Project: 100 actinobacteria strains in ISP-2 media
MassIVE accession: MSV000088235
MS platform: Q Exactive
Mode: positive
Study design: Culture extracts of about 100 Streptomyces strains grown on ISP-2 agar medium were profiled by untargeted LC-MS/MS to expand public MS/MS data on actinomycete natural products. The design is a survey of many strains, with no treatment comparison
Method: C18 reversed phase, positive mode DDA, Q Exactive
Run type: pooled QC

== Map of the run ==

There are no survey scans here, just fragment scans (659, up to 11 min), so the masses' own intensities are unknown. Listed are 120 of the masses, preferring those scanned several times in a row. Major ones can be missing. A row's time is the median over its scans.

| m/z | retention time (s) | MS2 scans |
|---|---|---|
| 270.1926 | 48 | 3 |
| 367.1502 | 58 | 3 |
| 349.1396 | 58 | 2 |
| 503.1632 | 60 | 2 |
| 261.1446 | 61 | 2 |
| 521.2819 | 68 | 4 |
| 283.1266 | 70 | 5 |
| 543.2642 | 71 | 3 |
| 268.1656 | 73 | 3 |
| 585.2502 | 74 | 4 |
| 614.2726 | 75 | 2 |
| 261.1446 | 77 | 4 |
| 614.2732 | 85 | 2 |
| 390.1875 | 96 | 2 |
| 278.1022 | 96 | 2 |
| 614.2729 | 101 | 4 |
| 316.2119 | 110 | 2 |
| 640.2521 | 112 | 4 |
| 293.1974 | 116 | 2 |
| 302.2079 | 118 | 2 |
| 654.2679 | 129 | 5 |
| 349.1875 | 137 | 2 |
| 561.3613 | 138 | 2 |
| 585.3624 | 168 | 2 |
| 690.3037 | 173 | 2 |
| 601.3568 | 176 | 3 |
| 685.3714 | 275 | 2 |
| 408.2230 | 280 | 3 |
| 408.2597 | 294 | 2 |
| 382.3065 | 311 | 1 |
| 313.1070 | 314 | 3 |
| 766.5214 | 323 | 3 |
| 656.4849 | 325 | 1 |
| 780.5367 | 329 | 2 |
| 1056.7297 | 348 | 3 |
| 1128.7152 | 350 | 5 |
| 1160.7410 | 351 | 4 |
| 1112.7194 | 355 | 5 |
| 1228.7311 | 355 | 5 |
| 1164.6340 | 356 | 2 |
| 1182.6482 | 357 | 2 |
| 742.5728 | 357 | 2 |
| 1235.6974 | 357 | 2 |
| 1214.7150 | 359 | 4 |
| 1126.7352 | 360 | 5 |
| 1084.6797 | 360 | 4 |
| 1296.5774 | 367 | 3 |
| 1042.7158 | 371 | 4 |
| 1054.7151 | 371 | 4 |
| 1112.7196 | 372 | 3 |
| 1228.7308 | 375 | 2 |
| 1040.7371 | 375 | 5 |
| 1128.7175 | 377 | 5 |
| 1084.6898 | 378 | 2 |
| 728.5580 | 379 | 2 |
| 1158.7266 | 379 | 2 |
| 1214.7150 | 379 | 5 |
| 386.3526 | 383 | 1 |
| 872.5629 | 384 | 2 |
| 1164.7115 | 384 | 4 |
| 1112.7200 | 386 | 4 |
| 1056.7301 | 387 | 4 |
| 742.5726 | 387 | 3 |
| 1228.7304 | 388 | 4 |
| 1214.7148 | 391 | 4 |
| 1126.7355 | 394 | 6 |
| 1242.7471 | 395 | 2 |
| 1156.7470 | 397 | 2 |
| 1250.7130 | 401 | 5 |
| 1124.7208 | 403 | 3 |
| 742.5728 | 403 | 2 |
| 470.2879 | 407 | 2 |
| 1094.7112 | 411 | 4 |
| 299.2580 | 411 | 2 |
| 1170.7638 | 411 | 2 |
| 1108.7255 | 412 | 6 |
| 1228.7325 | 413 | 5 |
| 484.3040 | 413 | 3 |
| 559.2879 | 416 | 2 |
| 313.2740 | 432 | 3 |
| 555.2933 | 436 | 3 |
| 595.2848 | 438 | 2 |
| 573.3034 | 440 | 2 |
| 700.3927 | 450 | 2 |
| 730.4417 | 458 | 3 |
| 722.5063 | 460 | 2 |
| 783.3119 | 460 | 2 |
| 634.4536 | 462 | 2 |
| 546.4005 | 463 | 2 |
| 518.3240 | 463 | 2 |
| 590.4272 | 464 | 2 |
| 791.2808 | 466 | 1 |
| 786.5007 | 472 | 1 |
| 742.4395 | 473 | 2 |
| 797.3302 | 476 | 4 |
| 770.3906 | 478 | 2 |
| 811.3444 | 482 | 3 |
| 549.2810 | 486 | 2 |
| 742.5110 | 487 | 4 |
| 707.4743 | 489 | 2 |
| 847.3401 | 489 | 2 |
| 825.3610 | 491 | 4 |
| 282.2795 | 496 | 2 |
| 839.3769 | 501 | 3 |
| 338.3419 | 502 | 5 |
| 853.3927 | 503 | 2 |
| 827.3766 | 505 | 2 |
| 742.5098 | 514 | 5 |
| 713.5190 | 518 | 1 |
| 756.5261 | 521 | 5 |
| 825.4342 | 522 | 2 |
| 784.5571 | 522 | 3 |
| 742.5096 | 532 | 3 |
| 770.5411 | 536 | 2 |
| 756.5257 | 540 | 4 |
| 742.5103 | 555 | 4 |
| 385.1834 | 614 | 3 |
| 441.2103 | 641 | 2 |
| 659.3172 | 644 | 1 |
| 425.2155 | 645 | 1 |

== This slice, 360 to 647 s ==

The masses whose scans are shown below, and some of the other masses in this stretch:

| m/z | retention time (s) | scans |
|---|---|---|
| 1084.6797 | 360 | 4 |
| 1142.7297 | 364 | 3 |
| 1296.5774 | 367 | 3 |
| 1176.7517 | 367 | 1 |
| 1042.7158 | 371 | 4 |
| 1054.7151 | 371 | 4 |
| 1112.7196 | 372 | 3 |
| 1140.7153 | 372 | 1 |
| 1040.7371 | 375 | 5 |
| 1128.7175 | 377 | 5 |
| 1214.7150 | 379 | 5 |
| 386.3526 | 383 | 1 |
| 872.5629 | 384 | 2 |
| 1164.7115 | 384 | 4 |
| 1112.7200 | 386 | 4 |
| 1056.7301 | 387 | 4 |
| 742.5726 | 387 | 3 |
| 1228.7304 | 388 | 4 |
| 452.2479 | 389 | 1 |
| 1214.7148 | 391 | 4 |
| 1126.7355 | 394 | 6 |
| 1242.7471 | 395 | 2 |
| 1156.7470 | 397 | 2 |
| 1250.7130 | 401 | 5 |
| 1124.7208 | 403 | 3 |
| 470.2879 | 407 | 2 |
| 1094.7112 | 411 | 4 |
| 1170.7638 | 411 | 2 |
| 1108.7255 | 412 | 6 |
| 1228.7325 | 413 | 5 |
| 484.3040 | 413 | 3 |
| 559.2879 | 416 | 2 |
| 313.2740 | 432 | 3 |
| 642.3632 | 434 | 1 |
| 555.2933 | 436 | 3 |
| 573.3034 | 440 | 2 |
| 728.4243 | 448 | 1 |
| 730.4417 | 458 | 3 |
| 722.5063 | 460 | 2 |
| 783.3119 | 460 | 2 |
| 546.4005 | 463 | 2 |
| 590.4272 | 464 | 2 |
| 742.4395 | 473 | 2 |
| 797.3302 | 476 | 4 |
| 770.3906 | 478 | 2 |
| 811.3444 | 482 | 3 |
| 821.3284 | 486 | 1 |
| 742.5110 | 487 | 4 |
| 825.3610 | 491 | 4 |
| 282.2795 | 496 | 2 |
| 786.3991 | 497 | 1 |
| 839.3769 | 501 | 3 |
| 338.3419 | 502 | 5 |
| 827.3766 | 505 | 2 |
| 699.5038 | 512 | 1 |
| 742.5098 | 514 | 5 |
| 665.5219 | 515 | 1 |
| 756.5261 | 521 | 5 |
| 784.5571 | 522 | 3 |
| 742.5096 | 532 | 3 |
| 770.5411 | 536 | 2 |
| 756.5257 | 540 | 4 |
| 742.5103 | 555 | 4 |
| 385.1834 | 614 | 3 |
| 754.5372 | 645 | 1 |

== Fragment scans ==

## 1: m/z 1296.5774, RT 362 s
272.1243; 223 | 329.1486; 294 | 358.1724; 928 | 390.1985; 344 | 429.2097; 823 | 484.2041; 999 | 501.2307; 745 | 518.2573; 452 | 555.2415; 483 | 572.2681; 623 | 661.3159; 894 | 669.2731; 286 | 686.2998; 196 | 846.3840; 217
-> Unknown.

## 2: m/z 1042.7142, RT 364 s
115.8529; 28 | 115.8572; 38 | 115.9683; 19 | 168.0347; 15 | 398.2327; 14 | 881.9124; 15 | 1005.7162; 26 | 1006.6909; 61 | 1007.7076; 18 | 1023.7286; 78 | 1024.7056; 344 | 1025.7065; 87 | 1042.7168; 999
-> Neutral losses: H2O to 1024.7056, 2 H2O to 1006.6909.

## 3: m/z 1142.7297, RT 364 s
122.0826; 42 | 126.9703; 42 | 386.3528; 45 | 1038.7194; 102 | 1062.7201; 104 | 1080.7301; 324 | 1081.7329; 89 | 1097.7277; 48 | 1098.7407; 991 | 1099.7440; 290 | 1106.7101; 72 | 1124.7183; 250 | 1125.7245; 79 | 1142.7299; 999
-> [M+H]+ of C59H103N3O18; a weak lead is Niphimycin, CNC(=N)NCCCC=CCCCC(C)CC(C)C1OC(=O)C(C)C(O)C=CC(C)C(O)CC(O)C(C)C(O)CCC(C)C(O)CC2(O)OC(CC(OC(=O)CC(=O)O)CC(O)CC(O)C(C)C(O)C=CC=CC1C)CC(O)C2O or something close to it. Confidence 0.52. Class: Macrolides and analogues.
Annotated peaks: m/z 386.3528 C25H44N3+; m/z 1038.7194 C56H100N3O14+; m/z 1062.7201 C58H100N3O14+ (CH4O4 lost); m/z 1080.7301 C58H102N3O15+ (CH2O3 lost); m/z 1098.7407 C58H104N3O16+ (CO2 lost); m/z 1106.7101 C59H100N3O16+ (2 H2O lost); m/z 1124.7183 C59H102N3O17+ (H2O lost); m/z 1142.7299 C59H104N3O18+ (precursor)
Possible structures for C59H103N3O18 [M+H]+ (probability): Niphimycin, CNC(=N)NCCCC=CCCCC(C)CC(C)C1OC(=O)C(C)C(O)C=CC(C)C(O)CC(O)C(C)C(O)CCC(C)C(O)CC2(O)OC(CC(OC(=O)CC(=O)O)CC(O)CC(O)C(C)C(O)C=CC=CC1C)CC(O)C2O: 25%; Scopafungin, CC(CCCC=CCCCN(C)C(=N)N)CC(C)C1OC(=O)C(C)C(O)C=CC(C)C(O)C(C)C(O)C(C)C(O)CCCC(O)CC2(O)OC(CC(OC(=O)CC(=O)O)CC(O)CC(O)C(C)C(O)C=CC=CC1C)CC(O)C2O: 21%; niphimycin C, CN=C(N)NCCCC=CCCCC(C)CC(C)C1OC(=O)C(C)C(O)C=CC(C)C(O)CC(O)C(C)C(O)CCC(C)C(O)CC2(O)OC(CC(O)CC(OC(=O)CC(=O)O)CC(O)C(C)C(O)C=CC=CC1C)CC(O)C2O: 11%; none of these: 43%

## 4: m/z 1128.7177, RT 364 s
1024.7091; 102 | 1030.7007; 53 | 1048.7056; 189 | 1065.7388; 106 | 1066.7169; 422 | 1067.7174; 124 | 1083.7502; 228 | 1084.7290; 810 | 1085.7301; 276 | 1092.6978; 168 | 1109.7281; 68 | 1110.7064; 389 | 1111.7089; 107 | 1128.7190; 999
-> C58H102N3O18+; most likely C58H101N3O18 as [M+H]+. No structure assigned. Confidence 0.85.
Annotated peaks: m/z 1024.7091 C57H100O15+•; m/z 1048.7056 C57H98N3O14+ (CH4O4 lost); m/z 1066.7169 C57H100N3O15+ (CH2O3 lost); m/z 1084.7290 C57H102N3O16+ (CO2 lost); m/z 1092.6978 C58H98N3O16+ (2 H2O lost); m/z 1110.7064 C58H100N3O17+ (H2O lost); m/z 1128.7190 C58H102N3O18+ (precursor)

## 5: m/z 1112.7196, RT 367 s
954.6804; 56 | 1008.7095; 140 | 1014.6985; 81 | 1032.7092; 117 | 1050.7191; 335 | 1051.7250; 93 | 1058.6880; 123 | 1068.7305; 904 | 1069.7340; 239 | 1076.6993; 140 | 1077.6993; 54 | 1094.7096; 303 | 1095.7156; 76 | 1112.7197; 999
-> Neutral losses: H2O to 1094.7096, 2 H2O to 1076.6993, CO2 to 1068.7305, 3 H2O to 1058.6880.

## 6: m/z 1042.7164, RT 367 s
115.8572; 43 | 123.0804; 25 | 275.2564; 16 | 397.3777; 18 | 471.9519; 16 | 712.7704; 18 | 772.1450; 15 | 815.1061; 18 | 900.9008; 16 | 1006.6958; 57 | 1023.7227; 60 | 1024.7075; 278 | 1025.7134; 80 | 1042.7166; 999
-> Neutral losses: H2O to 1024.7075, 2 H2O to 1006.6958. Small ions: 123.0804 C8H11O+.

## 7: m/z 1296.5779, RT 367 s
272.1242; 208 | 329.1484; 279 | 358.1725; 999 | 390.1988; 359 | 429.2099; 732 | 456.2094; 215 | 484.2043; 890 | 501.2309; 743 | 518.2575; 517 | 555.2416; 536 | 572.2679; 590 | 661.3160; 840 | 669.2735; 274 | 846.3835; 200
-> Unassigned.

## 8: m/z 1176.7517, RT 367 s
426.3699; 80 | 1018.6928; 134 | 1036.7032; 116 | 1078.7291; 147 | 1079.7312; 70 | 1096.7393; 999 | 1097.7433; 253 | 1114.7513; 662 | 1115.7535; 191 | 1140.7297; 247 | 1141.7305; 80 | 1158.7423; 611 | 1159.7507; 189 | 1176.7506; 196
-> Neutral losses: H2O to 1158.7423, 2 H2O to 1140.7297.

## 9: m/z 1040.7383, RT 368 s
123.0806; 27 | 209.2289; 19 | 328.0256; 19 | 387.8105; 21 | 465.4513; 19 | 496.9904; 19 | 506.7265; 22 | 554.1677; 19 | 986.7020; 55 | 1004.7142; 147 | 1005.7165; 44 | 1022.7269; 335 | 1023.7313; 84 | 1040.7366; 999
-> Neutral losses: H2O to 1022.7269. Small ions: 123.0806 C8H11O+.

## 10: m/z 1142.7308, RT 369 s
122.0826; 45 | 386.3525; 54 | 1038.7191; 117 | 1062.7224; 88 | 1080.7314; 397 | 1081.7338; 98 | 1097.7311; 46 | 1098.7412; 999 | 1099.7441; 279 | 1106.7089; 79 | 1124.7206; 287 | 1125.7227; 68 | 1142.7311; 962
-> [M+H]+ of C59H103N3O18; a weak lead is Niphimycin, CNC(=N)NCCCC=CCCCC(C)CC(C)C1OC(=O)C(C)C(O)C=CC(C)C(O)CC(O)C(C)C(O)CCC(C)C(O)CC2(O)OC(CC(OC(=O)CC(=O)O)CC(O)CC(O)C(C)C(O)C=CC=CC1C)CC(O)C2O or something close to it. Confidence 0.52.
Annotated peaks: m/z 386.3525 C25H44N3+; m/z 1038.7191 C56H100N3O14+; m/z 1062.7224 C58H100N3O14+ (CH4O4 lost); m/z 1080.7314 C58H102N3O15+ (CH2O3 lost); m/z 1098.7412 C58H104N3O16+ (CO2 lost); m/z 1106.7089 C59H100N3O16+ (2 H2O lost); m/z 1124.7206 C59H102N3O17+ (H2O lost); m/z 1142.7311 C59H104N3O18+ (precursor)
Possible structures for C59H103N3O18 [M+H]+ (probability): Niphimycin, CNC(=N)NCCCC=CCCCC(C)CC(C)C1OC(=O)C(C)C(O)C=CC(C)C(O)CC(O)C(C)C(O)CCC(C)C(O)CC2(O)OC(CC(OC(=O)CC(=O)O)CC(O)CC(O)C(C)C(O)C=CC=CC1C)CC(O)C2O: 25%; Scopafungin, CC(CCCC=CCCCN(C)C(=N)N)CC(C)C1OC(=O)C(C)C(O)C=CC(C)C(O)C(C)C(O)C(C)C(O)CCCC(O)CC2(O)OC(CC(OC(=O)CC(=O)O)CC(O)CC(O)C(C)C(O)C=CC=CC1C)CC(O)C2O: 21%; niphimycin C, CN=C(N)NCCCC=CCCCC(C)CC(C)C1OC(=O)C(C)C(O)C=CC(C)C(O)CC(O)C(C)C(O)CCC(C)C(O)CC2(O)OC(CC(O)CC(OC(=O)CC(=O)O)CC(O)C(C)C(O)C=CC=CC1C)CC(O)C2O: 11%; none of these: 43%

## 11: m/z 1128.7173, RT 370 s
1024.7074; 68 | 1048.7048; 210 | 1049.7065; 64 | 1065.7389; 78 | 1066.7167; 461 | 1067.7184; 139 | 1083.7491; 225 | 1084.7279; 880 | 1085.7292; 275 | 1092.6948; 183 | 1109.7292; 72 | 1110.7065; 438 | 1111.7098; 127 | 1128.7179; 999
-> C58H102N3O18+; most likely C58H101N3O18 as [M+H]+. No structure assigned. Confidence 0.85.
Annotated peaks: m/z 1024.7074 C55H98N3O14+; m/z 1048.7048 C57H98N3O14+ (CH4O4 lost); m/z 1066.7167 C57H100N3O15+ (CH2O3 lost); m/z 1084.7279 C57H102N3O16+ (CO2 lost); m/z 1092.6948 C58H98N3O16+ (2 H2O lost); m/z 1110.7065 C58H100N3O17+ (H2O lost); m/z 1128.7179 C58H102N3O18+ (precursor)

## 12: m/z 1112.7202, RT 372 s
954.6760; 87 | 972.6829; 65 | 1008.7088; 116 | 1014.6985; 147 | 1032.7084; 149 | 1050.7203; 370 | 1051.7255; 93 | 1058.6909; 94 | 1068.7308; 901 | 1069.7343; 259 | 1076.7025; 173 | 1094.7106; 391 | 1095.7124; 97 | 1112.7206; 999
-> Neutral losses: H2O to 1094.7106, CO2 to 1068.7308, 3 H2O to 1058.6909.

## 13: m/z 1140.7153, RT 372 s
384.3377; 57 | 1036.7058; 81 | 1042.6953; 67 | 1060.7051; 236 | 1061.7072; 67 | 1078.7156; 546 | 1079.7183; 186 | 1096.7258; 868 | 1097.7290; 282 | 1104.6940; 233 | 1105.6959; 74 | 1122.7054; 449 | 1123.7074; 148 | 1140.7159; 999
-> Ion formula probably C64H102NO16+. A better scan would help confirm this.

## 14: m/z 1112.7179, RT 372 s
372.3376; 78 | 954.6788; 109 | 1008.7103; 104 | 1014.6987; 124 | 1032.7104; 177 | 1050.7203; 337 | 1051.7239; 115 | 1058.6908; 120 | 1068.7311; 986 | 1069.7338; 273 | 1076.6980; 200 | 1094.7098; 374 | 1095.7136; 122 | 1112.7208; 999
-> Neutral losses: H2O to 1094.7098, 2 H2O to 1076.6980.

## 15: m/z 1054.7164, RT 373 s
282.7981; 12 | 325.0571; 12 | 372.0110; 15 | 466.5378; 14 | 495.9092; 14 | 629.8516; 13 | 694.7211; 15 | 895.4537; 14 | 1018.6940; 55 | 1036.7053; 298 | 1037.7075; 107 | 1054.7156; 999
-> Neutral losses: H2O to 1036.7053, 2 H2O to 1018.6940.

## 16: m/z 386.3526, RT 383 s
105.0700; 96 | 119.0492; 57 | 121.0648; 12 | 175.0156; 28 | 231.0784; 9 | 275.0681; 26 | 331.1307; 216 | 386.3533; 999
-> Small ions: 121.0648 C8H9O+, 105.0700 C8H9+.

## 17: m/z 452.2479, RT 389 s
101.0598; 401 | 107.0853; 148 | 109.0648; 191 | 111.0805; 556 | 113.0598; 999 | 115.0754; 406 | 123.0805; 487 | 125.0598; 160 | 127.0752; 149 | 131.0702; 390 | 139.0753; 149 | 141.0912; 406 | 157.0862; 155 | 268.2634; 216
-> Ion formula probably C20H38NO10+. Confidence 0.55.
Annotated peaks: m/z 101.0598 C5H9O2+; m/z 107.0853 C8H11+; m/z 109.0648 C7H9O+; m/z 111.0805 C7H11O+; m/z 113.0598 C6H9O2+; m/z 115.0754 C6H11O2+; m/z 123.0805 C8H11O+; m/z 125.0598 C7H9O2+; m/z 127.0752 C7H11O2+; m/z 131.0702 C6H11O3+; m/z 139.0753 C8H11O2+; m/z 141.0912 C8H13O2+; m/z 157.0862 C8H13O3+; m/z 268.2634 C17H34NO+

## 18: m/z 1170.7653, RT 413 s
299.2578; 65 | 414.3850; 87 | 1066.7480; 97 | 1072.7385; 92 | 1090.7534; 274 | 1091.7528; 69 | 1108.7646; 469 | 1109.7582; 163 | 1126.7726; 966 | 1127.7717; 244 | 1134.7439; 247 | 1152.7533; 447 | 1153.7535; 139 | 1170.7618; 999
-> Neutral losses: H2O to 1152.7533, 2 H2O to 1134.7439.

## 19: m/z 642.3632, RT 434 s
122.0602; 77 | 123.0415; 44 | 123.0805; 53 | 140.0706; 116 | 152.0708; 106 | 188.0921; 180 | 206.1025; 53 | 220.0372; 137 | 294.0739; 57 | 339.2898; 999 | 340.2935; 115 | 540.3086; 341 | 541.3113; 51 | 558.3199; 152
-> Small ions: 152.0708 C8H10NO2+, 140.0706 C7H10NO2+, 123.0805 C8H11O+, 122.0602 C7H8NO+.

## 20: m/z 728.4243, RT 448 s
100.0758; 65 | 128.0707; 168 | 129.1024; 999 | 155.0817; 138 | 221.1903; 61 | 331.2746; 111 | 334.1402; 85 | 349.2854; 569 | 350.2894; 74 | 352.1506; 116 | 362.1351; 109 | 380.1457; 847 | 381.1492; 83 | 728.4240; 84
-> Ion formula probably C38H58N5O9+. Confidence 0.59.
Annotated peaks: m/z 100.0758 C5H10NO+; m/z 128.0707 C6H10NO2+; m/z 129.1024 C6H13N2O+; m/z 155.0817 C7H11N2O2+; m/z 221.1903 C15H25O+; m/z 331.2746 C21H35N2O+; m/z 334.1402 C16H20N3O5+; m/z 349.2854 C21H37N2O2+; m/z 352.1506 C16H22N3O6+; m/z 362.1351 C17H20N3O6+; m/z 380.1457 C17H22N3O7+; m/z 728.4240 C38H58N5O9+ (precursor)

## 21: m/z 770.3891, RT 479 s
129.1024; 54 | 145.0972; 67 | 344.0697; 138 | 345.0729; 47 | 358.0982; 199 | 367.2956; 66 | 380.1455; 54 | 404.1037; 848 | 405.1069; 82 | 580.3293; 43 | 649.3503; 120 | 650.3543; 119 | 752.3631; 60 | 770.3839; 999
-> Small ions: 145.0972 C6H13N2O2+, 129.1024 C6H13N2O+.

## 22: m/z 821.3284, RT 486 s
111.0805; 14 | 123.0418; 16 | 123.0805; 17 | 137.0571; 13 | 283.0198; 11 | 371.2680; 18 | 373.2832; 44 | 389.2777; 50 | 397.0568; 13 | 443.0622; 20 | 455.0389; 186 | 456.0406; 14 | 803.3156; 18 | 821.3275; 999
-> Small ions: 123.0805 C8H11O+, 111.0805 C7H11O+.

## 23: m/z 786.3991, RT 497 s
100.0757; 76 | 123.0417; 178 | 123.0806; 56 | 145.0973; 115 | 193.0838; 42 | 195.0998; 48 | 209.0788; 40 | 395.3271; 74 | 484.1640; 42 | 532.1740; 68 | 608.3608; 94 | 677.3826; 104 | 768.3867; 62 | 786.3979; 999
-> Small ions: 145.0973 C6H13N2O2+, 123.0806 C8H11O+, 100.0757 C5H10NO+.

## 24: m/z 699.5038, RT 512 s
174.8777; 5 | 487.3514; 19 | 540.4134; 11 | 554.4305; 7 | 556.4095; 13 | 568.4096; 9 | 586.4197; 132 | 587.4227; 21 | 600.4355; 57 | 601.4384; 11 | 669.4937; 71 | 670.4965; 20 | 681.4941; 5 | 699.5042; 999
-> Ion formula probably C38H68N4NaO6+. Confidence 0.51.
Annotated peaks: m/z 487.3514 C27H48N2NaO4+; m/z 540.4134 C31H55N3NaO3+; m/z 568.4096 C32H55N3NaO4+; m/z 586.4197 C32H57N3NaO5+; m/z 600.4355 C33H59N3NaO5+ (C5H9NO lost); m/z 669.4937 C37H66N4NaO5+ (CH2O lost); m/z 681.4941 C38H66N4NaO5+ (H2O lost); m/z 699.5042 C38H68N4NaO6+ (precursor)

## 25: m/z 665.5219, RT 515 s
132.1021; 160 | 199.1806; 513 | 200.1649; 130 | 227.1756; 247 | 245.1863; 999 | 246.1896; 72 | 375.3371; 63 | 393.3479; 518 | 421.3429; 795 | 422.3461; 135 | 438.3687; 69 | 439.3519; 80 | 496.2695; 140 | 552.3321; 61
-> C37H69N4O6+; most likely C37H68N4O6 as [M+H]+. No structure assigned. Confidence 0.80. Class: Peptidomimetics.
Annotated peaks: m/z 132.1021 C6H14NO2+; m/z 199.1806 C11H23N2O+; m/z 200.1649 C11H22NO2+; m/z 227.1756 C12H23N2O2+; m/z 245.1863 C12H25N2O3+; m/z 375.3371 C24H43N2O+; m/z 393.3479 C24H45N2O2+; m/z 421.3429 C25H45N2O3+; m/z 438.3687 C25H48N3O3+

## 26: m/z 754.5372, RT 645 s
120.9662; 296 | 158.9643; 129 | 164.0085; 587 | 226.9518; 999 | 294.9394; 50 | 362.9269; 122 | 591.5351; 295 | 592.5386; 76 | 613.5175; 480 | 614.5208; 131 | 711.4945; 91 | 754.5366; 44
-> Composition C40H78NNaO8P+; not identified further. Much of the strong signal is not assigned to this ion.

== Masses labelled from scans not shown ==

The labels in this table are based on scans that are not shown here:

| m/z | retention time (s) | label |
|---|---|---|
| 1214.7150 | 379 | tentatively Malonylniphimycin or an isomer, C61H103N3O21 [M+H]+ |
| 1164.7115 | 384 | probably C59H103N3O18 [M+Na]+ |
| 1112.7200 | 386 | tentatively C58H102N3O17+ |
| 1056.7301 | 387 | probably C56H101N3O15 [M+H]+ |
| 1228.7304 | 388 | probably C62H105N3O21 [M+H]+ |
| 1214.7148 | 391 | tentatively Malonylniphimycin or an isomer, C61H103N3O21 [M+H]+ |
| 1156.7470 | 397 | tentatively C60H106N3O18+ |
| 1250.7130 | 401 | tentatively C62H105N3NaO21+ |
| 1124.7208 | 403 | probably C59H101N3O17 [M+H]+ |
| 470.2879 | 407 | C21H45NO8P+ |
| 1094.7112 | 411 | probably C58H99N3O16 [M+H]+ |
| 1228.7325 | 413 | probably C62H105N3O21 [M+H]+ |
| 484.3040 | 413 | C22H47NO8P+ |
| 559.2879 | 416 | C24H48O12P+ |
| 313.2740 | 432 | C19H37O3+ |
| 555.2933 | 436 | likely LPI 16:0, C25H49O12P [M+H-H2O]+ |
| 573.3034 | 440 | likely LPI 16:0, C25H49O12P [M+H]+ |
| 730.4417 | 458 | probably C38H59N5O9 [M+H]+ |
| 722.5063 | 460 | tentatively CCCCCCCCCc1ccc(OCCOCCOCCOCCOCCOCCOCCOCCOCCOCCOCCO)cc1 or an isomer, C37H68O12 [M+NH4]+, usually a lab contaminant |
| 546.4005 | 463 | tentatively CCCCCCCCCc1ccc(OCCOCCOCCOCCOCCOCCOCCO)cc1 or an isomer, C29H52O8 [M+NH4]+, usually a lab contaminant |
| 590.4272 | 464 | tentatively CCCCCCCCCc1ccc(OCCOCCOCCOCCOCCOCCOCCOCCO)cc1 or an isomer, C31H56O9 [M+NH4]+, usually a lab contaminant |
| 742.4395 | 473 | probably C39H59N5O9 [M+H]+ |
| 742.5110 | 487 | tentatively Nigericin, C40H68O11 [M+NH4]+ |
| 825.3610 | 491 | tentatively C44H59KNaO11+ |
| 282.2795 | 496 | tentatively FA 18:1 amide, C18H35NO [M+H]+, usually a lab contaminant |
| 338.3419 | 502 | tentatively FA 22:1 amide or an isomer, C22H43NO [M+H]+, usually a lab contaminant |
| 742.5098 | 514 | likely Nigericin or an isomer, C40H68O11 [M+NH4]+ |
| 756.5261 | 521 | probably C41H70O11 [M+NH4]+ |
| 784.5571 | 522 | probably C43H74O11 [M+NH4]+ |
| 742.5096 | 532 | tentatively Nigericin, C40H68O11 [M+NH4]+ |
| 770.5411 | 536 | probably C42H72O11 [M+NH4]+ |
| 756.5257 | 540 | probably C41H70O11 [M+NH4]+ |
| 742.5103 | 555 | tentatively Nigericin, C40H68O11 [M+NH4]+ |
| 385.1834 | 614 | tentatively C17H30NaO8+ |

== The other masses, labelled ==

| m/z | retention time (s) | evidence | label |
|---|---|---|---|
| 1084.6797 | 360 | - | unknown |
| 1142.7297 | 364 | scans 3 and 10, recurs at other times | tentatively Niphimycin or an isomer, C59H103N3O18 [M+H]+ (perhaps background, or a peak's tail) |
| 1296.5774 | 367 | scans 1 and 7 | unknown |
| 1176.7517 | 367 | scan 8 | unknown |
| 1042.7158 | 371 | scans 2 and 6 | unknown |
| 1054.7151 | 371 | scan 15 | unknown |
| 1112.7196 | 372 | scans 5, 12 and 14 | unknown |
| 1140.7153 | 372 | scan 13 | tentatively C64H102NO16+ |
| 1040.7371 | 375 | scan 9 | unknown |
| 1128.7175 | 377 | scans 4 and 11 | probably C58H101N3O18 [M+H]+ |
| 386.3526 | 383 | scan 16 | unknown |
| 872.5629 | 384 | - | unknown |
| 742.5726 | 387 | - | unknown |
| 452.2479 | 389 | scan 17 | tentatively C20H38NO10+ |
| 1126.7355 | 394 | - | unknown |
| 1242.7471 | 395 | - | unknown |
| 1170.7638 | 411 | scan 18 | unknown |
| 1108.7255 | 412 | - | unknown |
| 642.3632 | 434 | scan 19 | unknown |
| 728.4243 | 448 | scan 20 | tentatively C38H58N5O9+ |
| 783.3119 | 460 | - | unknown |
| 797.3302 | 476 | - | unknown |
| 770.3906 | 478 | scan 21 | unknown |
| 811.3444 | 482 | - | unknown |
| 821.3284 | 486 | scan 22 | unknown |
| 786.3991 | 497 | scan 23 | unknown |
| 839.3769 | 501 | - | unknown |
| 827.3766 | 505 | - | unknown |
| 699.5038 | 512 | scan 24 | tentatively C38H68N4NaO6+ |
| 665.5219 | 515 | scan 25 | probably C37H68N4O6 [M+H]+ |
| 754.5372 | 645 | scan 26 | probably C40H78NNaO8P+ (the spectrum may be mixed) |